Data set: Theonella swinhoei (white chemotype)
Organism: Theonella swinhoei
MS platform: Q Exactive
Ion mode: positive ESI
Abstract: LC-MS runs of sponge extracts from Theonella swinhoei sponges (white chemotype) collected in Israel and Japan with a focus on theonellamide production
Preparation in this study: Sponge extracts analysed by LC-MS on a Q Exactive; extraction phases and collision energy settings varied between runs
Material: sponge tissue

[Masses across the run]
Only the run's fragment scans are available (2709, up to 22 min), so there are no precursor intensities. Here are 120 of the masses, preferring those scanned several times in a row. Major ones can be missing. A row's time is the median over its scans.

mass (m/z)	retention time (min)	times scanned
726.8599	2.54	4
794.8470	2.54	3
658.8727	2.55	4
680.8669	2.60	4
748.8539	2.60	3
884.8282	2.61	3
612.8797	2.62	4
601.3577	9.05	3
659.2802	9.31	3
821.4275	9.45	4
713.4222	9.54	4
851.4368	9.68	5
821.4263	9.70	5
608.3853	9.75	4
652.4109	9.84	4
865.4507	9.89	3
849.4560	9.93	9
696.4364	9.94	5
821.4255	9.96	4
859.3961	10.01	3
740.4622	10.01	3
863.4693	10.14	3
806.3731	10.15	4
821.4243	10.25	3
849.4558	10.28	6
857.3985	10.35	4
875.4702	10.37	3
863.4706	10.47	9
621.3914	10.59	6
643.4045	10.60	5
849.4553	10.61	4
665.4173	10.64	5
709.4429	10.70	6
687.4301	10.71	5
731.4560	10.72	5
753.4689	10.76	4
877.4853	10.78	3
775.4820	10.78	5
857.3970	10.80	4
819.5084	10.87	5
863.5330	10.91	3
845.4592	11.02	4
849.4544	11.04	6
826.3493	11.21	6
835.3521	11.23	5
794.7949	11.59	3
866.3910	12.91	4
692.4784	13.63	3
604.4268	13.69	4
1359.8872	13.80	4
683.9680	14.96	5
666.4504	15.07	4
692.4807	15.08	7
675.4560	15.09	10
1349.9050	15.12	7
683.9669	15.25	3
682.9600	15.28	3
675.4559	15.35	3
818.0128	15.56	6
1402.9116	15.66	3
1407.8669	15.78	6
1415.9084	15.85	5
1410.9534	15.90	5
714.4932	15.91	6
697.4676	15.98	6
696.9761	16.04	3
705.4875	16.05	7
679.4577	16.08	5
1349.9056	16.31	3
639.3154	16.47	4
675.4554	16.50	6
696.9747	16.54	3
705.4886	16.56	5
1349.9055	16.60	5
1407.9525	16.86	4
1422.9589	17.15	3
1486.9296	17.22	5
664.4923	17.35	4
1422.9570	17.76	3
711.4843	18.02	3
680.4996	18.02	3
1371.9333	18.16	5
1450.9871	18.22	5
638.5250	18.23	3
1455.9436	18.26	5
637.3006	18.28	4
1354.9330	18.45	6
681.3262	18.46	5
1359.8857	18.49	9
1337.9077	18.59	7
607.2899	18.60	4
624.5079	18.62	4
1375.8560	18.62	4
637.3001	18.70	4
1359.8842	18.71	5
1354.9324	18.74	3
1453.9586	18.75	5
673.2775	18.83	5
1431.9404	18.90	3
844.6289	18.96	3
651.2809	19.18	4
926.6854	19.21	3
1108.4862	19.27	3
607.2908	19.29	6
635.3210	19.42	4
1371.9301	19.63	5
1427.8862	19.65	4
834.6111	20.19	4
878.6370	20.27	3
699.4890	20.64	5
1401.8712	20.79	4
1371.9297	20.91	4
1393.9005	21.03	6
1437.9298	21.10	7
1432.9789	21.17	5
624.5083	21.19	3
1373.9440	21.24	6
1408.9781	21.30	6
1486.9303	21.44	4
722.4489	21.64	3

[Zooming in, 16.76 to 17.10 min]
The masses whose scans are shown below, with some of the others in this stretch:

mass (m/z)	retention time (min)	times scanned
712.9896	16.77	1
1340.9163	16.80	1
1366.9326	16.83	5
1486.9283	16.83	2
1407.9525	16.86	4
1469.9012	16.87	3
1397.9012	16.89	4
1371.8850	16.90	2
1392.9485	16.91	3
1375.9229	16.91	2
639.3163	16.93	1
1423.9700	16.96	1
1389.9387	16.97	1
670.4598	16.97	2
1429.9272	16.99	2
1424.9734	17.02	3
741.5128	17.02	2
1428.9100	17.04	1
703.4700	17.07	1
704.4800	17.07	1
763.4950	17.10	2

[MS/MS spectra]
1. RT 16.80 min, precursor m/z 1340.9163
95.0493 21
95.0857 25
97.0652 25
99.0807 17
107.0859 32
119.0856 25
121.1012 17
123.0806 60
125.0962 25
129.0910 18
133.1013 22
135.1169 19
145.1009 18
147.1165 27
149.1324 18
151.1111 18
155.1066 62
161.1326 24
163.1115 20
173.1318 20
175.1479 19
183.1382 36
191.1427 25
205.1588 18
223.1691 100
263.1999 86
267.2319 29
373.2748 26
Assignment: Likely formula C73H126O20 ([M+NH4]+, ion C73H130NO20+). (p = 0.78).
Fragment ions: 95.0493 C6H7O+; 95.0857 C7H11+; 97.0652 C6H9O+; 99.0807 C6H11O+; 107.0859 C8H11+; 119.0856 C9H11+; 121.1012 C9H13+; 123.0806 C8H11O+; 125.0962 C8H13O+; 129.0910 C7H13O2+; 133.1013 C10H13+; 135.1169 C10H15+; 145.1009 C11H13+; 147.1165 C11H15+; 149.1324 C11H17+; 155.1066 C9H15O2+; 161.1326 C12H17+; 163.1115 C11H15O+; 175.1479 C13H19+; 183.1382 C11H19O2+; 205.1588 C14H21O+; 267.2319 C17H31O2+; 373.2748 C24H37O3+

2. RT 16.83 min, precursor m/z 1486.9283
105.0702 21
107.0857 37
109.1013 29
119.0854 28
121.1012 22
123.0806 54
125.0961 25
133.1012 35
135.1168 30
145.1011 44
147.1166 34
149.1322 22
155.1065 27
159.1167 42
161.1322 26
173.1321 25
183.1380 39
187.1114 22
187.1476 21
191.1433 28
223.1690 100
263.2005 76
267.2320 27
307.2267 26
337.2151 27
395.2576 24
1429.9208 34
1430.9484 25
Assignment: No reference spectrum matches. Formula: undetermined. Low-mass fragments fit 145.1011 C11H13+, 135.1168 C10H15+, 133.1012 C10H13+, 121.1012 C9H13+, 119.0854 C9H11+, 109.1013 C8H13+, 107.0857 C8H11+, 105.0702 C8H9+.

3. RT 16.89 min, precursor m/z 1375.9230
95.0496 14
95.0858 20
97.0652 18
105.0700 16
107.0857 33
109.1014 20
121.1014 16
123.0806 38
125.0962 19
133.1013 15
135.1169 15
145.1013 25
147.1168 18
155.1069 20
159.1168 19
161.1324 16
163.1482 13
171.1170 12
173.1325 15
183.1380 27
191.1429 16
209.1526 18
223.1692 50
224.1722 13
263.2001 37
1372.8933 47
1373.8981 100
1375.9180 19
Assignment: Tentative composition C77H131O20+. (p = 0.83).
Fragment ions: 95.0496 C6H7O+; 95.0858 C7H11+; 97.0652 C6H9O+; 105.0700 C8H9+; 107.0857 C8H11+; 109.1014 C8H13+; 121.1014 C9H13+; 123.0806 C8H11O+; 125.0962 C8H13O+; 133.1013 C10H13+; 135.1169 C10H15+; 145.1013 C11H13+; 147.1168 C11H15+; 155.1069 C9H15O2+; 159.1168 C12H15+; 161.1324 C12H17+; 163.1482 C12H19+; 171.1170 C13H15+; 173.1325 C13H17+; 183.1380 C11H19O2+; 191.1429 C13H19O+; 223.1692 C14H23O2+; 1375.9180 precursor

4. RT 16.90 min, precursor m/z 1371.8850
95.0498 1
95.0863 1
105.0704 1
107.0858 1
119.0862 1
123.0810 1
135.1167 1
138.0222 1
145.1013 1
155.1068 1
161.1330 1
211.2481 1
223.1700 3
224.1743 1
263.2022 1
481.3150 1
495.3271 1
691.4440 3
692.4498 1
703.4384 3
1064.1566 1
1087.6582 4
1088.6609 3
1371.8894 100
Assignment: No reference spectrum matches. Formula: undetermined. Low-mass fragments fit 161.1330 C12H17+, 145.1013 C11H13+, 135.1167 C10H15+, 123.0810 C8H11O+, 119.0862 C9H11+, 107.0858 C8H11+, 105.0704 C8H9+, 95.0863 C7H11+, 95.0498 C6H7O+.

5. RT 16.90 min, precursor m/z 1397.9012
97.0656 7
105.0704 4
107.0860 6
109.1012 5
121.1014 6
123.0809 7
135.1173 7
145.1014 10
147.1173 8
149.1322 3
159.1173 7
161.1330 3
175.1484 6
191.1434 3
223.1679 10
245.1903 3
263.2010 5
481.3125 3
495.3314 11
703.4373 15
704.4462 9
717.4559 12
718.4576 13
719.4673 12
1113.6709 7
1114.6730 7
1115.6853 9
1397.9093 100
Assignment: Tentative composition C77H130NaO20+. This scan alone may not settle the call. (p = 0.81).
Fragment ions: 97.0656 C6H9O+; 105.0704 C8H9+; 107.0860 C8H11+; 109.1012 C8H13+; 121.1014 C9H13+; 123.0809 C8H11O+; 135.1173 C10H15+; 145.1014 C11H13+; 147.1173 C11H15+; 149.1322 C11H17+; 159.1173 C12H15+; 161.1330 C12H17+; 175.1484 C13H19+; 191.1434 C13H19O+; 223.1679 C12H24NaO2+; 245.1903 C17H25O+; 263.2010 C17H27O2+; 481.3125 C34H41O2+; 495.3314 C26H48NaO7+; 1113.6709 C60H98NaO17+; 1114.6730 C58H98O20+•; 1115.6853 C60H100NaO17+; 1397.9093 precursor

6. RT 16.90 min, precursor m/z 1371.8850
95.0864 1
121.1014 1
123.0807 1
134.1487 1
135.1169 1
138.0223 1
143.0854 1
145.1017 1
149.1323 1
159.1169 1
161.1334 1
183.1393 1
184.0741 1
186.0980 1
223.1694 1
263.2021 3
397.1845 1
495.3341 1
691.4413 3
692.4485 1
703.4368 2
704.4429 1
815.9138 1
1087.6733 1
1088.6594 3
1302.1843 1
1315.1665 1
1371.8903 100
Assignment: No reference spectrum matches. Formula: undetermined. Low-mass fragments fit 161.1334 C12H17+, 159.1169 C12H15+, 145.1017 C11H13+, 135.1169 C10H15+, 123.0807 C8H11O+, 121.1014 C9H13+, 95.0864 C7H11+.

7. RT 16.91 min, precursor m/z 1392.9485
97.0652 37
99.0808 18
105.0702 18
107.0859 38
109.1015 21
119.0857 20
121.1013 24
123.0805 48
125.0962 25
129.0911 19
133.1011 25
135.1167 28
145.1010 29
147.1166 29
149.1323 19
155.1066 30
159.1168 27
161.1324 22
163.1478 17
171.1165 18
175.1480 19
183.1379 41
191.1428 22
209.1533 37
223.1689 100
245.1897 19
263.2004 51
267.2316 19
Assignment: Tentative composition C77H134NO20+. (p = 0.78).
Fragment ions: 97.0652 C6H9O+; 99.0808 C6H11O+; 105.0702 C8H9+; 107.0859 C8H11+; 109.1015 C8H13+; 119.0857 C9H11+; 121.1013 C9H13+; 123.0805 C8H11O+; 125.0962 C8H13O+; 129.0911 C7H13O2+; 133.1011 C10H13+; 135.1167 C10H15+; 145.1010 C11H13+; 147.1166 C11H15+; 149.1323 C11H17+; 155.1066 C9H15O2+; 159.1168 C12H15+; 161.1324 C12H17+; 163.1478 C12H19+; 171.1165 C13H15+; 175.1480 C13H19+; 183.1379 C11H19O2+; 191.1428 C13H19O+; 263.2004 C17H27O2+

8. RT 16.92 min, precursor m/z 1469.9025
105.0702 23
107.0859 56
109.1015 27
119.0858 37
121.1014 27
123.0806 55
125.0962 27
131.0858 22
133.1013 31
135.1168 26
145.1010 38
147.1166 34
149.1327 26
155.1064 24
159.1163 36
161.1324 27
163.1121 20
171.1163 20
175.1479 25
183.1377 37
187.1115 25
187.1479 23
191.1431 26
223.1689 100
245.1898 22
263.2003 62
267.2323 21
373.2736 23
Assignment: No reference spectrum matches. Formula: undetermined. Low-mass fragments fit 149.1327 C11H17+, 145.1010 C11H13+, 135.1168 C10H15+, 133.1013 C10H13+, 131.0858 C10H11+, 121.1014 C9H13+, 119.0858 C9H11+, 109.1015 C8H13+, 107.0859 C8H11+, 105.0702 C8H9+.

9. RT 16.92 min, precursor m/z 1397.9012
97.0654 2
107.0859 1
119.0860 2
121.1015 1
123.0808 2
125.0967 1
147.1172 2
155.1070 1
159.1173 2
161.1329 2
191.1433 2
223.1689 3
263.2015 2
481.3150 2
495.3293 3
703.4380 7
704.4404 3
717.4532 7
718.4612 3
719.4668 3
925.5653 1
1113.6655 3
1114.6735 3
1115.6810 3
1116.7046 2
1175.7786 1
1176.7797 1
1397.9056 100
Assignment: Tentative composition C77H130NaO20+. This scan alone may not settle the call. (p = 0.81).
Fragment ions: 97.0654 C6H9O+; 107.0859 C8H11+; 119.0860 C9H11+; 121.1015 C9H13+; 123.0808 C8H11O+; 125.0967 C8H13O+; 147.1172 C11H15+; 155.1070 C9H15O2+; 159.1173 C12H15+; 161.1329 C12H17+; 191.1433 C13H19O+; 263.2015 C17H27O2+; 481.3150 C25H46NaO7+; 925.5653 C51H82NaO13+; 1113.6655 C58H97O20+; 1114.6735 C58H98O20+•; 1115.6810 C58H99O20+; 1116.7046 C62H100O17+•; 1175.7786 C64H112NaO17+; 1397.9056 precursor

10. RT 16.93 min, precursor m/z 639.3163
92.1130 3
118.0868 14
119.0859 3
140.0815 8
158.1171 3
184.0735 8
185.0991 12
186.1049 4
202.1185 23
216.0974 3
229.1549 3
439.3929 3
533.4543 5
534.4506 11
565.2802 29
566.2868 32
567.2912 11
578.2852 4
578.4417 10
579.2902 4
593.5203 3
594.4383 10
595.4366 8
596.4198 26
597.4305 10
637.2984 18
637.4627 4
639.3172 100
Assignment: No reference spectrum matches. Formula: undetermined. Low-mass fragments fit 119.0859 C9H11+, 118.0868 C5H12NO2+.

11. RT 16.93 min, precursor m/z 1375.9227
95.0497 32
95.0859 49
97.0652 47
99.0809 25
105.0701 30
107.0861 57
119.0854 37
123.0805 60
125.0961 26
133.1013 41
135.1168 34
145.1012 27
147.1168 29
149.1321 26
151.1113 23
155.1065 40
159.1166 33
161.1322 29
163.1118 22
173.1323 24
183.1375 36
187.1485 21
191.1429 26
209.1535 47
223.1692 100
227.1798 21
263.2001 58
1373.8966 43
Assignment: Likely formula C77H130O20 ([M+H]+, ion C77H131O20+). (p = 0.81).
Chance of each structure for C77H130O20 [M+H]+: 0.08 COC1CC(C)OC(CCC(C)C(O)C(C)C2CC(O)CC(O)C(C)C(OC)CC3CC=CC(CC(O)CC=C(C)C=CC(=O)OC(C(C)CCC4CC(OC)CC(C)O4)C(C)C(O)C(C)C(O)CC(O)C(C)C(OC)CC4CC=CC(CC(O)CC=C(C)C=CC(=O)O2)O4)O3)C1; 0.06 swinholide B, COC1CC(C)OC(CCC(C)C(O)C(C)C2OC(=O)C=CC(C)=CCC(O)CC3C=CCC(CC(OC)C(C)C(O)CC(O)C(C)C(C(C)C(O)C(C)CCC4CC(OC)CC(C)O4)OC(=O)C=CC(C)=CCC(O)CC4C=CCC(CC(OC)CC(O)CC(O)C2C)O4)O3)C1; 0.04 swinholide G, COC1CC(C)OC(CCC(C)C(O)C(C)C2CC(O)CC(O)C(C)C(OC)CC3CC=CC(CC(O)CC=C(C)C=CC(=O)OC(C(C)C(O)C(C)CCC4CC(OC)CC(C)O4)C(C)C(O)CC(O)C(C)C(OC)CC4CC=CC(CC(O)CC=C(C)C=CC(=O)O2)O4)O3)C1; 0.82 something else
Fragment ions: 95.0497 C6H7O+; 95.0859 C7H11+; 97.0652 C6H9O+; 99.0809 C6H11O+; 105.0701 C8H9+; 107.0861 C8H11+; 119.0854 C9H11+; 123.0805 C8H11O+; 125.0961 C8H13O+; 133.1013 C10H13+; 135.1168 C10H15+; 145.1012 C11H13+; 147.1168 C11H15+; 149.1321 C11H17+; 155.1065 C9H15O2+; 159.1166 C12H15+; 161.1322 C12H17+; 163.1118 C11H15O+; 173.1323 C13H17+; 187.1485 C14H19+; 191.1429 C13H19O+; 209.1535 C13H21O2+; 223.1692 C14H23O2+; 227.1798 C17H23+

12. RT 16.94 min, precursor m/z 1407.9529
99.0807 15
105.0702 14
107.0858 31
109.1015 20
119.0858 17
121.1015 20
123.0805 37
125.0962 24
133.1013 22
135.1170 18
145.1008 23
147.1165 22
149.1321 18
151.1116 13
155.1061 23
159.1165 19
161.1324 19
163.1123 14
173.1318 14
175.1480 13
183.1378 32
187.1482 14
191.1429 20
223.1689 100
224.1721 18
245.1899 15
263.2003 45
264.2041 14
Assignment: Tentative composition C78H135O21+. Another ion of the same compound would help confirm this. (p = 0.70).
Fragment ions: 99.0807 C6H11O+; 105.0702 C8H9+; 107.0858 C8H11+; 109.1015 C8H13+; 119.0858 C9H11+; 121.1015 C9H13+; 123.0805 C8H11O+; 125.0962 C8H13O+; 133.1013 C10H13+; 135.1170 C10H15+; 145.1008 C11H13+; 147.1165 C11H15+; 149.1321 C11H17+; 151.1116 C10H15O+; 159.1165 C12H15+; 161.1324 C12H17+; 163.1123 C11H15O+; 175.1480 C13H19+; 183.1378 C11H19O2+; 187.1482 C14H19+; 191.1429 C13H19O+; 245.1899 C17H25O+

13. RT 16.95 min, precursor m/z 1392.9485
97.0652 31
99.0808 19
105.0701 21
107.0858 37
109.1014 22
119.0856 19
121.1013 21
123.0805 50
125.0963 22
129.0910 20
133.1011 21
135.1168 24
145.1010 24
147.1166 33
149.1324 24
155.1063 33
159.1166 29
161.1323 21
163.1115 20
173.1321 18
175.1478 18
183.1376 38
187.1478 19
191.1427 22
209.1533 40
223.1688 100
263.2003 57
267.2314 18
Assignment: Tentative composition C77H134NO20+. (p = 0.78).
Fragment ions: 97.0652 C6H9O+; 99.0808 C6H11O+; 105.0701 C8H9+; 107.0858 C8H11+; 109.1014 C8H13+; 119.0856 C9H11+; 121.1013 C9H13+; 123.0805 C8H11O+; 125.0963 C8H13O+; 129.0910 C7H13O2+; 133.1011 C10H13+; 135.1168 C10H15+; 145.1010 C11H13+; 147.1166 C11H15+; 149.1324 C11H17+; 155.1063 C9H15O2+; 159.1166 C12H15+; 161.1323 C12H17+; 163.1115 C11H15O+

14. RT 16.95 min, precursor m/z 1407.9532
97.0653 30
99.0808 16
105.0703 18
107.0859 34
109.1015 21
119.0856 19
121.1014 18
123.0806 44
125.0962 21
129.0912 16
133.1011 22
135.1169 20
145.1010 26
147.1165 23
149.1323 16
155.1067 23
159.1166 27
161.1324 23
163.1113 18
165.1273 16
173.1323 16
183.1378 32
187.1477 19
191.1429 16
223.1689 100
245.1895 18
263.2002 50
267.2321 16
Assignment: Tentative composition C78H135O21+. Another ion of the same compound would help confirm this. (p = 0.75).
Fragment ions: 97.0653 C6H9O+; 99.0808 C6H11O+; 105.0703 C8H9+; 107.0859 C8H11+; 109.1015 C8H13+; 119.0856 C9H11+; 121.1014 C9H13+; 123.0806 C8H11O+; 125.0962 C8H13O+; 129.0912 C7H13O2+; 133.1011 C10H13+; 135.1169 C10H15+; 145.1010 C11H13+; 147.1165 C11H15+; 149.1323 C11H17+; 155.1067 C9H15O2+; 159.1166 C12H15+; 161.1324 C12H17+; 165.1273 C11H17O+; 173.1323 C13H17+; 183.1378 C11H19O2+; 191.1429 C13H19O+; 267.2321 C17H31O2+

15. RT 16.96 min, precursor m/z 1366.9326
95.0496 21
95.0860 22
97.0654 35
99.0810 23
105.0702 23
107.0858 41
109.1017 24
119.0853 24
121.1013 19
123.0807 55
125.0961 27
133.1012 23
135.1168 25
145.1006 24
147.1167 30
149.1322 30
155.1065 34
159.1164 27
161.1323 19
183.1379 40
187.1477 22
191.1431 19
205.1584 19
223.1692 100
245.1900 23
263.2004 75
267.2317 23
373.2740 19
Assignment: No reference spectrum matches. Formula: undetermined. Low-mass fragments fit 147.1167 C11H15+, 135.1168 C10H15+, 133.1012 C10H13+, 123.0807 C8H11O+, 121.1013 C9H13+, 109.1017 C8H13+, 107.0858 C8H11+, 105.0702 C8H9+, 99.0810 C6H11O+, 97.0654 C6H9O+, 95.0860 C7H11+, 95.0496 C6H7O+.

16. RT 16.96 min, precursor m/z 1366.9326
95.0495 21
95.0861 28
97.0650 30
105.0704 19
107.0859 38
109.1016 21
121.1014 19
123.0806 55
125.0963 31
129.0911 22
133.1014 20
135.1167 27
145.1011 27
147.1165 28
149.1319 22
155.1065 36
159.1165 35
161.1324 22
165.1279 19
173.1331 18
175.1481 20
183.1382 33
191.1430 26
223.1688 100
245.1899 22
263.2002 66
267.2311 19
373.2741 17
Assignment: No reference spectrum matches. Formula: undetermined. Low-mass fragments fit 173.1331 C13H17+, 165.1279 C11H17O+, 145.1011 C11H13+, 135.1167 C10H15+, 133.1014 C10H13+, 121.1014 C9H13+, 109.1016 C8H13+, 107.0859 C8H11+, 105.0704 C8H9+, 97.0650 C6H9O+, 95.0861 C7H11+, 95.0495 C6H7O+.

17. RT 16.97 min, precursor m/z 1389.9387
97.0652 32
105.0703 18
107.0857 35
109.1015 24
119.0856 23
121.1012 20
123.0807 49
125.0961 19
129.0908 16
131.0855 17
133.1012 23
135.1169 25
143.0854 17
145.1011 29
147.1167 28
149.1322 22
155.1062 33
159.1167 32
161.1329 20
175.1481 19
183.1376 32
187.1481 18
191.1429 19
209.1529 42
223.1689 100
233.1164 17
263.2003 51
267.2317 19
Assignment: Tentative composition C78H133O20+. (p = 0.81).
Fragment ions: 97.0652 C6H9O+; 105.0703 C8H9+; 107.0857 C8H11+; 109.1015 C8H13+; 119.0856 C9H11+; 121.1012 C9H13+; 123.0807 C8H11O+; 125.0961 C8H13O+; 129.0908 C7H13O2+; 131.0855 C10H11+; 133.1012 C10H13+; 135.1169 C10H15+; 143.0854 C11H11+; 145.1011 C11H13+; 147.1167 C11H15+; 149.1322 C11H17+; 159.1167 C12H15+; 161.1329 C12H17+; 175.1481 C13H19+; 187.1481 C14H19+; 191.1429 C13H19O+

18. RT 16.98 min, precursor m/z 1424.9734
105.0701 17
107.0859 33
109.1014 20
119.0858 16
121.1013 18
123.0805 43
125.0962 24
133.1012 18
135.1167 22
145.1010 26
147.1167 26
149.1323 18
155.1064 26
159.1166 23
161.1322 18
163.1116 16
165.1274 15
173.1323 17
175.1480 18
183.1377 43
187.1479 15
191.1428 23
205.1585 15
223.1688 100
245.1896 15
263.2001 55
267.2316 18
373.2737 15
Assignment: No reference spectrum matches. Formula: undetermined. Low-mass fragments fit 135.1167 C10H15+, 133.1012 C10H13+, 121.1013 C9H13+, 119.0858 C9H11+, 109.1014 C8H13+, 107.0859 C8H11+, 105.0701 C8H9+.

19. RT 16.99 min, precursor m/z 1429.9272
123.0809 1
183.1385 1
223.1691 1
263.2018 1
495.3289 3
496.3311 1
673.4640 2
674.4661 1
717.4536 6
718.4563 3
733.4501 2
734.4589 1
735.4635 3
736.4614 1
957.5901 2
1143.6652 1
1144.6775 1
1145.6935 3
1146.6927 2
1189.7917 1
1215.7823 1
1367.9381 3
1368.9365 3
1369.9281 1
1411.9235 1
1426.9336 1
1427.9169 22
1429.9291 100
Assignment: Tentative composition C78H134NaO21+. Another ion of the same compound would help confirm this.

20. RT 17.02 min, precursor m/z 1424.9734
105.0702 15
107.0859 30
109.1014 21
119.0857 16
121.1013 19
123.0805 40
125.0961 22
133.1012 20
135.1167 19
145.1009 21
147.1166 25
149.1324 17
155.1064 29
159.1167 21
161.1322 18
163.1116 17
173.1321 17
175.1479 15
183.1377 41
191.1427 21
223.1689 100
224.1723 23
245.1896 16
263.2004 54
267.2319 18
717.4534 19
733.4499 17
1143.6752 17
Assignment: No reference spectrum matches. Formula: undetermined. Low-mass fragments fit 149.1324 C11H17+, 135.1167 C10H15+, 133.1012 C10H13+, 121.1013 C9H13+, 119.0857 C9H11+, 109.1014 C8H13+, 107.0859 C8H11+, 105.0702 C8H9+.

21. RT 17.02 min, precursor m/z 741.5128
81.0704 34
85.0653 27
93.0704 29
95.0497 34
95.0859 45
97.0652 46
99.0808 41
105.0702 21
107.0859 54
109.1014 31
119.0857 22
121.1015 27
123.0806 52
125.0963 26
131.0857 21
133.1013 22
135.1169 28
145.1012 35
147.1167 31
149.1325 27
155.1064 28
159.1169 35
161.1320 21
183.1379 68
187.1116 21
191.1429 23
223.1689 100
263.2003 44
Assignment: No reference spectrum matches. Formula: undetermined. Low-mass fragments fit 159.1169 C12H15+, 149.1325 C11H17+, 147.1167 C11H15+, 145.1012 C11H13+, 135.1169 C10H15+, 133.1013 C10H13+, 131.0857 C10H11+, 125.0963 C8H13O+, 121.1015 C9H13+, 119.0857 C9H11+, 109.1014 C8H13+, 107.0859 C8H11+, 105.0702 C8H9+, 99.0808 C6H11O+, 97.0652 C6H9O+, 95.0859 C7H11+, 95.0497 C6H7O+, 93.0704 C7H9+, 85.0653 C5H9O+, 81.0704 C6H9+.

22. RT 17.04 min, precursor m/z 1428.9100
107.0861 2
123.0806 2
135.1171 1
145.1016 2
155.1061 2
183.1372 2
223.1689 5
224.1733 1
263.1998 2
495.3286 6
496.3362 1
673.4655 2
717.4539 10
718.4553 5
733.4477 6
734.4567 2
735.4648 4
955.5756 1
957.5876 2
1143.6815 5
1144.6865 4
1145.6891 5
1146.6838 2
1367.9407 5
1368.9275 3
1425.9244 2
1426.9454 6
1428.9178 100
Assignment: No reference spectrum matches. Formula: undetermined. Low-mass fragments fit 145.1016 C11H13+, 135.1171 C10H15+, 107.0861 C8H11+.

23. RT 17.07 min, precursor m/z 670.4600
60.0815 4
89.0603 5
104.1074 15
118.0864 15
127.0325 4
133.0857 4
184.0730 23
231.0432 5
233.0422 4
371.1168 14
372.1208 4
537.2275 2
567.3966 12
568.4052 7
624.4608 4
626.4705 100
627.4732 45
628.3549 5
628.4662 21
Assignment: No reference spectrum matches. Formula: undetermined. Low-mass fragments fit 118.0864 C5H12NO2+, 104.1074 C5H14NO+.

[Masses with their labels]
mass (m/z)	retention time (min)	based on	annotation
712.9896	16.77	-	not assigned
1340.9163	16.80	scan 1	probably C73H126O20 [M+NH4]+
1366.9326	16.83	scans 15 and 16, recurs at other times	not assigned (perhaps background, or a peak's tail)
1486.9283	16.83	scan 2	not assigned
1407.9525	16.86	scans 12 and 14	tentatively C78H135O21+
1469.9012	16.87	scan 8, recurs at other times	not assigned (perhaps background, or a peak's tail)
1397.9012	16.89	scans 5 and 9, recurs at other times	tentatively C77H130NaO20+ (perhaps background, or a peak's tail)
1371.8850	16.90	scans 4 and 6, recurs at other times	not assigned (perhaps background, or a peak's tail)
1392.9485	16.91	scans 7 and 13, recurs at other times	tentatively C77H134NO20+ (perhaps background, or a peak's tail)
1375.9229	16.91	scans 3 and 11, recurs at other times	probably C77H130O20 [M+H]+ (perhaps background, or a peak's tail)
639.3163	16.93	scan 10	not assigned
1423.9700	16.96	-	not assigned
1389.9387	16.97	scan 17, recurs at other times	tentatively C78H133O20+ (perhaps background, or a peak's tail)
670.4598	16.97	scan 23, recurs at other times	not assigned (perhaps background, or a peak's tail)
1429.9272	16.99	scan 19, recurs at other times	tentatively C78H134NaO21+ (perhaps background, or a peak's tail)
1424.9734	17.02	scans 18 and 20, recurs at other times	not assigned (perhaps background, or a peak's tail)
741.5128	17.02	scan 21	not assigned
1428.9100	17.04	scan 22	not assigned
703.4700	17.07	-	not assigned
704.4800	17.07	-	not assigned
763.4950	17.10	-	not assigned